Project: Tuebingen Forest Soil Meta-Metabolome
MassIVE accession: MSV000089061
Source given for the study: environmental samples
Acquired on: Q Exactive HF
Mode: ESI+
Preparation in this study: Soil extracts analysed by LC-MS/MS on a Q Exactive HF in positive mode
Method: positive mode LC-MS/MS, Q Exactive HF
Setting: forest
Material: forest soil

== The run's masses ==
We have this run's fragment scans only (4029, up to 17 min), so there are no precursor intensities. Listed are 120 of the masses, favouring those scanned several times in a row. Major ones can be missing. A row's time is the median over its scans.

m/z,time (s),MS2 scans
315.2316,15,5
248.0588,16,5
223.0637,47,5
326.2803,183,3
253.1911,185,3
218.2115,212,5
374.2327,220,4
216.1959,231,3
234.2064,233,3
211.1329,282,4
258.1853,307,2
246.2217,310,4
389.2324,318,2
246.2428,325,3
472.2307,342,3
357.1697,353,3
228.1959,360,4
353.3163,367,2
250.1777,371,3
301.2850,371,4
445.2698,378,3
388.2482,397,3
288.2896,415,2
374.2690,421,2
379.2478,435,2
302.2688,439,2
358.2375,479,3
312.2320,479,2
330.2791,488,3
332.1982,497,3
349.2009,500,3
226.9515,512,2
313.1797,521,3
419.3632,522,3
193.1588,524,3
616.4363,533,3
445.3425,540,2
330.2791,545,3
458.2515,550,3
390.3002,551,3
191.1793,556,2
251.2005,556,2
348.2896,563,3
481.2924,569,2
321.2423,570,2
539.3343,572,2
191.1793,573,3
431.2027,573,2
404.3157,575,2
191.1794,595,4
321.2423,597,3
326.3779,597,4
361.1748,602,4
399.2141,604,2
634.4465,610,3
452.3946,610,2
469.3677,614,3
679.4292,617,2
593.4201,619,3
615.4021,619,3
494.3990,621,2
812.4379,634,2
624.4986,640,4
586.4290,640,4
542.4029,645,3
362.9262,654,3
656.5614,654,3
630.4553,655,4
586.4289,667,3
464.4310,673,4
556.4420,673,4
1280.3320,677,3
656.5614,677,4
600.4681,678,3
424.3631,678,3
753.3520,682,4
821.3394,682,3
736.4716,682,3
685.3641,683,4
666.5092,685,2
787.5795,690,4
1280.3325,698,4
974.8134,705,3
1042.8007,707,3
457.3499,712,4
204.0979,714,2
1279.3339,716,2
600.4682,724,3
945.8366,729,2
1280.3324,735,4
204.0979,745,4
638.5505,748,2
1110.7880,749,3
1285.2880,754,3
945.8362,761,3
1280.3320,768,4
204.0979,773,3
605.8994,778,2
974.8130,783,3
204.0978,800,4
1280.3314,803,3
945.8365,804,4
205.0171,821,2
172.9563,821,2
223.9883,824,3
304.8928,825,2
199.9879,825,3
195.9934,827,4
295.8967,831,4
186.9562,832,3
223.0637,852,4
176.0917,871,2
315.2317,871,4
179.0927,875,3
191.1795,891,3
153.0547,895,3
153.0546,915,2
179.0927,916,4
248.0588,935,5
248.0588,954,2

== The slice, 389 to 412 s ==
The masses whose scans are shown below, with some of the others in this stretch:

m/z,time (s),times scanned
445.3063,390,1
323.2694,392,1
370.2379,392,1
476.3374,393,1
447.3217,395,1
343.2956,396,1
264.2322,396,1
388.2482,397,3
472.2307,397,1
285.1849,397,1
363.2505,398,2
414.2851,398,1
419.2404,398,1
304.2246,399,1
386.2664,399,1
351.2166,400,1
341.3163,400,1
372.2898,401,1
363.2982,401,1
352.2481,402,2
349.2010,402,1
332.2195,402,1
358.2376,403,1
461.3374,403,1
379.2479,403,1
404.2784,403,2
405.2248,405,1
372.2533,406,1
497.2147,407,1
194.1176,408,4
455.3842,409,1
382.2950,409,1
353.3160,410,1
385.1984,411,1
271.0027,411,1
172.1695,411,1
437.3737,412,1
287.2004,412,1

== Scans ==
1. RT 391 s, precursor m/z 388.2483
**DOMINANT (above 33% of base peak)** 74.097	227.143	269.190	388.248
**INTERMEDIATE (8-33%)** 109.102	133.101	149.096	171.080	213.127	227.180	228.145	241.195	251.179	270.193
Composition C23H34NO4+; not identified further.
Peak assignments: 109.102 = C8H13+; 149.096 = C10H13O+; 171.080 = C12H11O+; 213.127 = C15H17O+; 227.143 = C16H19O+; 227.180 = C17H23+; 241.195 = C18H25+; 269.190 = C19H25O+; 388.248 = precursor

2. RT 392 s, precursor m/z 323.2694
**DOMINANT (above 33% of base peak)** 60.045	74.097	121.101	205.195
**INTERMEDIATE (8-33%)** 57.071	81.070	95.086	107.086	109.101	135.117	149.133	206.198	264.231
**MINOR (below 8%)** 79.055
Fragments with one fitting formula: 149.133 C11H17+, 135.117 C10H15+, 109.101 C8H13+, 107.086 C8H11+, 95.086 C7H11+, 81.070 C6H9+, 79.055 C6H7+, 74.097 C4H12N+. No confident formula. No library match.

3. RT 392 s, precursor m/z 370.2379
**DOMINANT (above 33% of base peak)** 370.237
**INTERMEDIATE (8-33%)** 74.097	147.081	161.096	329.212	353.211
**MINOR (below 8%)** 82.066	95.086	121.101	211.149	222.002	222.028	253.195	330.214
Ion formula probably C23H32NO3+.
Peak assignments: 74.097 = C4H12N+; 82.066 = C5H8N+; 95.086 = C7H11+; 147.081 = C10H11O+; 161.096 = C11H13O+; 211.149 = C16H19+; 253.195 = C19H25+; 329.212 = C21H29O3+; 353.211 = C23H29O3+; 370.237 = precursor

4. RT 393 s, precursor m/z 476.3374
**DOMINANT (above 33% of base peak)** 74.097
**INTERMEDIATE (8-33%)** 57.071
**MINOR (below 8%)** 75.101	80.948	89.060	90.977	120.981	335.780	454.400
Ion formula probably C28H46NO5+.
Peak assignments: 57.071 = C4H9+; 74.097 = C4H12N+

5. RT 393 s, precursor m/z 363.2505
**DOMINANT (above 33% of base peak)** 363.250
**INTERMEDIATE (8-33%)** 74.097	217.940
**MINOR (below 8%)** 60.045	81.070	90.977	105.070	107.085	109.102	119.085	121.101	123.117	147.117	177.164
Composition C20H36NaO4+; not identified further. This scan alone may not settle the call.

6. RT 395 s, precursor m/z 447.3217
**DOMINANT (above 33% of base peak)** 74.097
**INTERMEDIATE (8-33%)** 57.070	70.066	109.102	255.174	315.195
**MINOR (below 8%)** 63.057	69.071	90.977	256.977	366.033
Fragments with one fitting formula: 109.102 C8H13+, 57.070 C4H9+. No confident formula. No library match.

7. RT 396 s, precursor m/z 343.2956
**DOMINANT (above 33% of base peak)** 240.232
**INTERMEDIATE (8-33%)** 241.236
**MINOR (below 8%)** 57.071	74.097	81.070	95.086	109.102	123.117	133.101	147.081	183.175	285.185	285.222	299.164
Level 3: C19H38N2O3 | [M+H]+ | Lauramidopropyl betaine or isomer | CCCCCCCCCCCC(=O)NCCC[N+](C)(C)CC(=O)[O-] Chain isomers are possible.
Peak assignments: 57.071 = C4H9+; 81.070 = C6H9+; 95.086 = C7H11+; 109.102 = C8H13+; 183.175 = C12H23O+; 240.232 = C15H30NO+

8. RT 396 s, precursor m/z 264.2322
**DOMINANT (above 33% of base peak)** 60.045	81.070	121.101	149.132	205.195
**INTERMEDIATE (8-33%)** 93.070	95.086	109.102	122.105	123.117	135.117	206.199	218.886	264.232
C17H30NO+; most likely C17H29NO as [M+H]+. No structure assigned.
Peak assignments: 60.045 = C2H6NO+; 81.070 = C6H9+; 93.070 = C7H9+; 95.086 = C7H11+; 109.102 = C8H13+; 123.117 = C9H15+; 135.117 = C10H15+; 149.132 = C11H17+; 205.195 = C15H25+; 264.232 = precursor

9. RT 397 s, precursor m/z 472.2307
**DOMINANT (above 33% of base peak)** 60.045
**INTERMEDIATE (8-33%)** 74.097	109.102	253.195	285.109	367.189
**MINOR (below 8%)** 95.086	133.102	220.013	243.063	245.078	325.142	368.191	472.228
Fragments with one fitting formula: 109.102 C8H13+, 95.086 C7H11+, 74.097 C4H12N+. No confident formula. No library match.

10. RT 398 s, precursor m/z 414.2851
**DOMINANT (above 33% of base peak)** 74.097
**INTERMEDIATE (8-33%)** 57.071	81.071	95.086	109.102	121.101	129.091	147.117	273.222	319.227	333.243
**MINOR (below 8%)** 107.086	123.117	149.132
Ion formula probably C22H40NO6+.
Peak assignments: 57.071 = C4H9+; 81.071 = C6H9+; 95.086 = C7H11+; 107.086 = C8H11+; 109.102 = C8H13+; 123.117 = C9H15+; 129.091 = C7H13O2+; 147.117 = C11H15+; 149.132 = C11H17+; 273.222 = C19H29O+; 319.227 = C20H31O3+; 333.243 = C21H33O3+

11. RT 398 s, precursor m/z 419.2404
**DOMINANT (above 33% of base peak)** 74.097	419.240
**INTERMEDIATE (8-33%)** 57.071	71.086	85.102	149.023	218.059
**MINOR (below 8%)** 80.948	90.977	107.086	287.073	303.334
Ion formula probably C22H36NaO6+.

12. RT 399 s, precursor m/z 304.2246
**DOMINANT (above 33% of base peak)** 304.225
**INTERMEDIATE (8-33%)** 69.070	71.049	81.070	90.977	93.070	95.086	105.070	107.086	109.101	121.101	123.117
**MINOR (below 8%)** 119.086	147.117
Fragments with one fitting formula: 123.117 C9H15+, 109.101 C8H13+, 107.086 C8H11+, 95.086 C7H11+, 93.070 C7H9+, 81.070 C6H9+, 71.049 C4H7O+, 69.070 C5H9+. No confident formula. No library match.

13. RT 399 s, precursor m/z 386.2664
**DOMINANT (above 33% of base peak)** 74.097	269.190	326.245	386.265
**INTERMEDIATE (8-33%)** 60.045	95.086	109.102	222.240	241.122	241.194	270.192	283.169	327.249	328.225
C22H37NNaO3+; most likely C22H37NO3 as [M+Na]+. No structure assigned.
Peak assignments: 60.045 = C2H6NO+; 74.097 = C4H12N+; 95.086 = C7H11+; 109.102 = C8H13+; 269.190 = C19H25O+; 328.225 = C19H31NNaO2+; 386.265 = precursor

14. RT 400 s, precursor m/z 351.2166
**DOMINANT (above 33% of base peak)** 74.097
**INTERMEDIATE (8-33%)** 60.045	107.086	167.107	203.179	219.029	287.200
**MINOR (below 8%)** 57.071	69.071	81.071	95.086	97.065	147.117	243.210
Ion formula probably C20H31O5+. Some main peaks are unassigned, so the spectrum may be mixed.

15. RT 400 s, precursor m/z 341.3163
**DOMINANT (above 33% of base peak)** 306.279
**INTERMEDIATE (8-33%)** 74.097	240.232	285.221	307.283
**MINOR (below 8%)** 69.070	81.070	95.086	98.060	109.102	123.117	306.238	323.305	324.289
A weak lead: FA 18:1;O amide of ethylenediamine, C20H40N2O2, [M+H]+.
Peak assignments: 69.070 = C5H9+; 74.097 = C4H12N+; 81.070 = C6H9+; 95.086 = C7H11+; 98.060 = C5H8NO+; 123.117 = C9H15+; 240.232 = C15H30NO+; 306.279 = C20H36NO+

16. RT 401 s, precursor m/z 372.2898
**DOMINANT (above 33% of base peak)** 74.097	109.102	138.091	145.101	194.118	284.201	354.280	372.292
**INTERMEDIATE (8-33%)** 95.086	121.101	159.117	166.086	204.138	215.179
C24H38NO2+; most likely C24H37NO2 as [M+H]+. No structure assigned.
Structure candidates for C24H37NO2 [M+H]+, most likely first: 0.12 CC1=CC2C=C(C)C(C)C3C(CC(C)C)NC(=O)C23C(=O)CCCCCC1 (in silico); 0.06 CCN(C=C1CC2C3CC=C4CC(O)CCC4(C)C3CCC2(C)C1=O)CC; 0.82 something else
Peak assignments: 74.097 = C4H12N+; 95.086 = C7H11+; 109.102 = C8H13+; 138.091 = C8H12NO+; 145.101 = C11H13+; 159.117 = C12H15+; 166.086 = C9H12NO2+; 194.118 = C11H16NO2+; 204.138 = C13H18NO+; 215.179 = C16H23+; 284.201 = C19H26NO+; 354.280 = C24H36NO+; 372.292 = precursor

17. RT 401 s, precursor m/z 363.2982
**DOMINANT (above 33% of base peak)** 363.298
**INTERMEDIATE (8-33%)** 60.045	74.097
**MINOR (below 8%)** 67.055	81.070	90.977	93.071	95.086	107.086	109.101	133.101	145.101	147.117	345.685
Appears at about the same time as scan 15, and together they fit one molecule, C20H40N2O2, as [M+H]+ there and [M+Na]+ here. A weak lead: FA 18:1;O amide of ethylenediamine, C20H40N2O2, [M+Na]+. Another ion of the same compound would help confirm this.
Peak assignments: 60.045 = C2H6NO+; 67.055 = C5H7+; 74.097 = C4H12N+; 81.070 = C6H9+; 93.071 = C7H9+; 95.086 = C7H11+; 107.086 = C8H11+; 109.101 = C8H13+; 145.101 = C11H13+; 147.117 = C11H15+; 363.298 = precursor

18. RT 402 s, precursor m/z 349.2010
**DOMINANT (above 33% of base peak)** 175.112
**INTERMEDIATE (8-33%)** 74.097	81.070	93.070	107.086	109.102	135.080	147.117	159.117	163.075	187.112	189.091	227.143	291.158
C20H29O5+; most likely C20H28O5 as [M+H]+. No structure assigned.
Peak assignments: 81.070 = C6H9+; 93.070 = C7H9+; 107.086 = C8H11+; 109.102 = C8H13+; 135.080 = C9H11O+; 147.117 = C11H15+; 159.117 = C12H15+; 163.075 = C10H11O2+; 175.112 = C12H15O+; 187.112 = C13H15O+; 189.091 = C12H13O2+; 227.143 = C16H19O+

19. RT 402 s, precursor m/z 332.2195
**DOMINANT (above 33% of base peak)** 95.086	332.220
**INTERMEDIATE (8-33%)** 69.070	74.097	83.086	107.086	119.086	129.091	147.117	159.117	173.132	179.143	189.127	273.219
Ion formula probably C18H31NNaO3+. Another ion of the same compound would help confirm this.
Peak assignments: 69.070 = C5H9+; 74.097 = C4H12N+; 83.086 = C6H11+; 95.086 = C7H11+; 107.086 = C8H11+; 119.086 = C9H11+; 129.091 = C7H13O2+; 147.117 = C11H15+; 159.117 = C12H15+; 173.132 = C13H17+; 179.143 = C12H19O+; 189.127 = C13H17O+; 273.219 = C17H30NaO+; 332.220 = precursor

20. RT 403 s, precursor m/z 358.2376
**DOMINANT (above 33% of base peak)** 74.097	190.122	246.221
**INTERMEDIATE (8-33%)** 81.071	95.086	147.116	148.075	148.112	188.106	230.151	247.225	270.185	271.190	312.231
Composition C22H32NO3+; not identified further.

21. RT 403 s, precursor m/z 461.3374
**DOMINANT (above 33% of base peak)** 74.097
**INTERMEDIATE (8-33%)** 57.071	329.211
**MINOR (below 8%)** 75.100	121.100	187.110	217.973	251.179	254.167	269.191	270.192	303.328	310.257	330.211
Ion formula probably C27H45N2O4+.
Peak assignments: 57.071 = C4H9+; 74.097 = C4H12N+; 269.191 = C19H25O+; 329.211 = C21H29O3+

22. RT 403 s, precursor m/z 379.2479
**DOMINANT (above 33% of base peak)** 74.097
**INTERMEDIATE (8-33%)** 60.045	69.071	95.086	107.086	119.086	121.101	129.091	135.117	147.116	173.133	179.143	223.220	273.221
C22H35O5+; most likely C22H34O5 as [M+H]+. No structure assigned.
Peak assignments: 69.071 = C5H9+; 95.086 = C7H11+; 107.086 = C8H11+; 119.086 = C9H11+; 129.091 = C7H13O2+; 135.117 = C10H15+; 147.116 = C11H15+; 173.133 = C13H17+; 179.143 = C12H19O+; 273.221 = C19H29O+

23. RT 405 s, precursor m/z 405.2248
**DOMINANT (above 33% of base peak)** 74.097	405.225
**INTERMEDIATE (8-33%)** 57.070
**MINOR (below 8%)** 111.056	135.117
Composition C21H34NaO6+; not identified further. This scan alone may not settle the call.

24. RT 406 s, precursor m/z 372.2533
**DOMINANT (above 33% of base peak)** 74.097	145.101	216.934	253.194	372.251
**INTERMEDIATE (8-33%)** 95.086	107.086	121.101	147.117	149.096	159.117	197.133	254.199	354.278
Fragments with one fitting formula: 159.117 C12H15+, 149.096 C10H13O+, 145.101 C11H13+, 107.086 C8H11+, 95.086 C7H11+, 74.097 C4H12N+. No confident formula. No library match.

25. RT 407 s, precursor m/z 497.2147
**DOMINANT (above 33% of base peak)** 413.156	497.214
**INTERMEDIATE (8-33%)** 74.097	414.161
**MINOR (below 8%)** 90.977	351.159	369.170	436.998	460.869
Ion formula probably C26H34NaO8+.

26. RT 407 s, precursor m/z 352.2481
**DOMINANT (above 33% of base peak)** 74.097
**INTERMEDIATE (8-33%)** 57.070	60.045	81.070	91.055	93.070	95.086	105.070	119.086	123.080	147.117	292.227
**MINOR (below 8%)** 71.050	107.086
Composition C20H34NO4+; not identified further.
Peak assignments: 57.070 = C4H9+; 60.045 = C2H6NO+; 71.050 = C4H7O+; 74.097 = C4H12N+; 81.070 = C6H9+; 91.055 = C7H7+; 93.070 = C7H9+; 95.086 = C7H11+; 105.070 = C8H9+; 107.086 = C8H11+; 119.086 = C9H11+; 123.080 = C8H11O+; 147.117 = C11H15+; 292.227 = C18H30NO2+

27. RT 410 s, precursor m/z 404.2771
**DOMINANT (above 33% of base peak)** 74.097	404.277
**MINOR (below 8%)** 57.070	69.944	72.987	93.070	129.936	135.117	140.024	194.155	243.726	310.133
Composition C22H39NNaO4+; not identified further. Another ion of the same compound would help confirm this.
Peak assignments: 57.070 = C4H9+; 74.097 = C4H12N+; 93.070 = C7H9+; 135.117 = C10H15+; 194.155 = C12H20NO+; 404.277 = precursor

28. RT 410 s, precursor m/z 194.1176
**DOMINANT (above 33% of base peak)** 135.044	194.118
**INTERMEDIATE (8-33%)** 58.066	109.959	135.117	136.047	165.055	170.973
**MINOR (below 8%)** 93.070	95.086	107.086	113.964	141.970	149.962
C11H16NO2+; most likely C11H15NO2 as [M+H]+. No structure assigned.
Peak assignments: 58.066 = C3H8N+; 93.070 = C7H9+; 95.086 = C7H11+; 107.086 = C8H11+; 135.044 = C8H7O2+; 135.117 = C10H15+; 194.118 = precursor

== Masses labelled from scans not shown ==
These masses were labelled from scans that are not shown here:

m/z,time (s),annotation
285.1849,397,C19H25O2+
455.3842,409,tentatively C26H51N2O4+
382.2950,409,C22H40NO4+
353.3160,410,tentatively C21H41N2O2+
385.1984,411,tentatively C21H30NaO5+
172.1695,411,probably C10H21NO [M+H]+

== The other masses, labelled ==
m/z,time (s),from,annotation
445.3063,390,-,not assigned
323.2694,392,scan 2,not assigned
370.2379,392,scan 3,tentatively C23H32NO3+
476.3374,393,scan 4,tentatively C28H46NO5+
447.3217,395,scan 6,not assigned
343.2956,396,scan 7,"tentatively Lauramidopropyl betaine or an isomer, C19H38N2O3 [M+H]+, usually a lab contaminant"
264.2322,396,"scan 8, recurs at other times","probably C17H29NO [M+H]+ (perhaps background, or a peak's tail)"
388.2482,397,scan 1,C23H34NO4+
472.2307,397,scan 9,not assigned
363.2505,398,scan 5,probably C20H36NaO4+
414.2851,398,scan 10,tentatively C22H40NO6+
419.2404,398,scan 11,tentatively C22H36NaO6+
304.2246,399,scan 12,not assigned
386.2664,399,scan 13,probably C22H37NO3 [M+Na]+
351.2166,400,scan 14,tentatively C20H31O5+ (the spectrum may be mixed)
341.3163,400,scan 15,"tentatively FA 18:1;O amide of ethylenediamine, C20H40N2O2 [M+H]+"
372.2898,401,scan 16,probably C24H37NO2 [M+H]+
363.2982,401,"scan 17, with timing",probably [M+Na]+ of the molecule that gives 341.3163 (tentatively FA 18:1;O amide of ethylenediamine)
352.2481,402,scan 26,C20H34NO4+
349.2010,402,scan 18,probably C20H28O5 [M+H]+
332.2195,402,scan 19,tentatively C18H31NNaO3+
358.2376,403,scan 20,probably C22H32NO3+
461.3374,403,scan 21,tentatively C27H45N2O4+
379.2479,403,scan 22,probably C22H34O5 [M+H]+
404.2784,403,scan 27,probably C22H39NNaO4+
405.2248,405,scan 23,probably C21H34NaO6+
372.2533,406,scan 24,not assigned
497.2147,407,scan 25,tentatively C26H34NaO8+
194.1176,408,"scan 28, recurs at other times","probably C11H15NO2 [M+H]+ (perhaps background, or a peak's tail)"
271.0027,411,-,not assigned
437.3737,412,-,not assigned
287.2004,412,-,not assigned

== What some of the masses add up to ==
- At 400 s, 2 masses probably come from one molecule, tentatively FA 18:1;O amide of ethylenediamine (C20H40N2O2): 341.3163 [M+H]+ and 363.2982 [M+Na]+.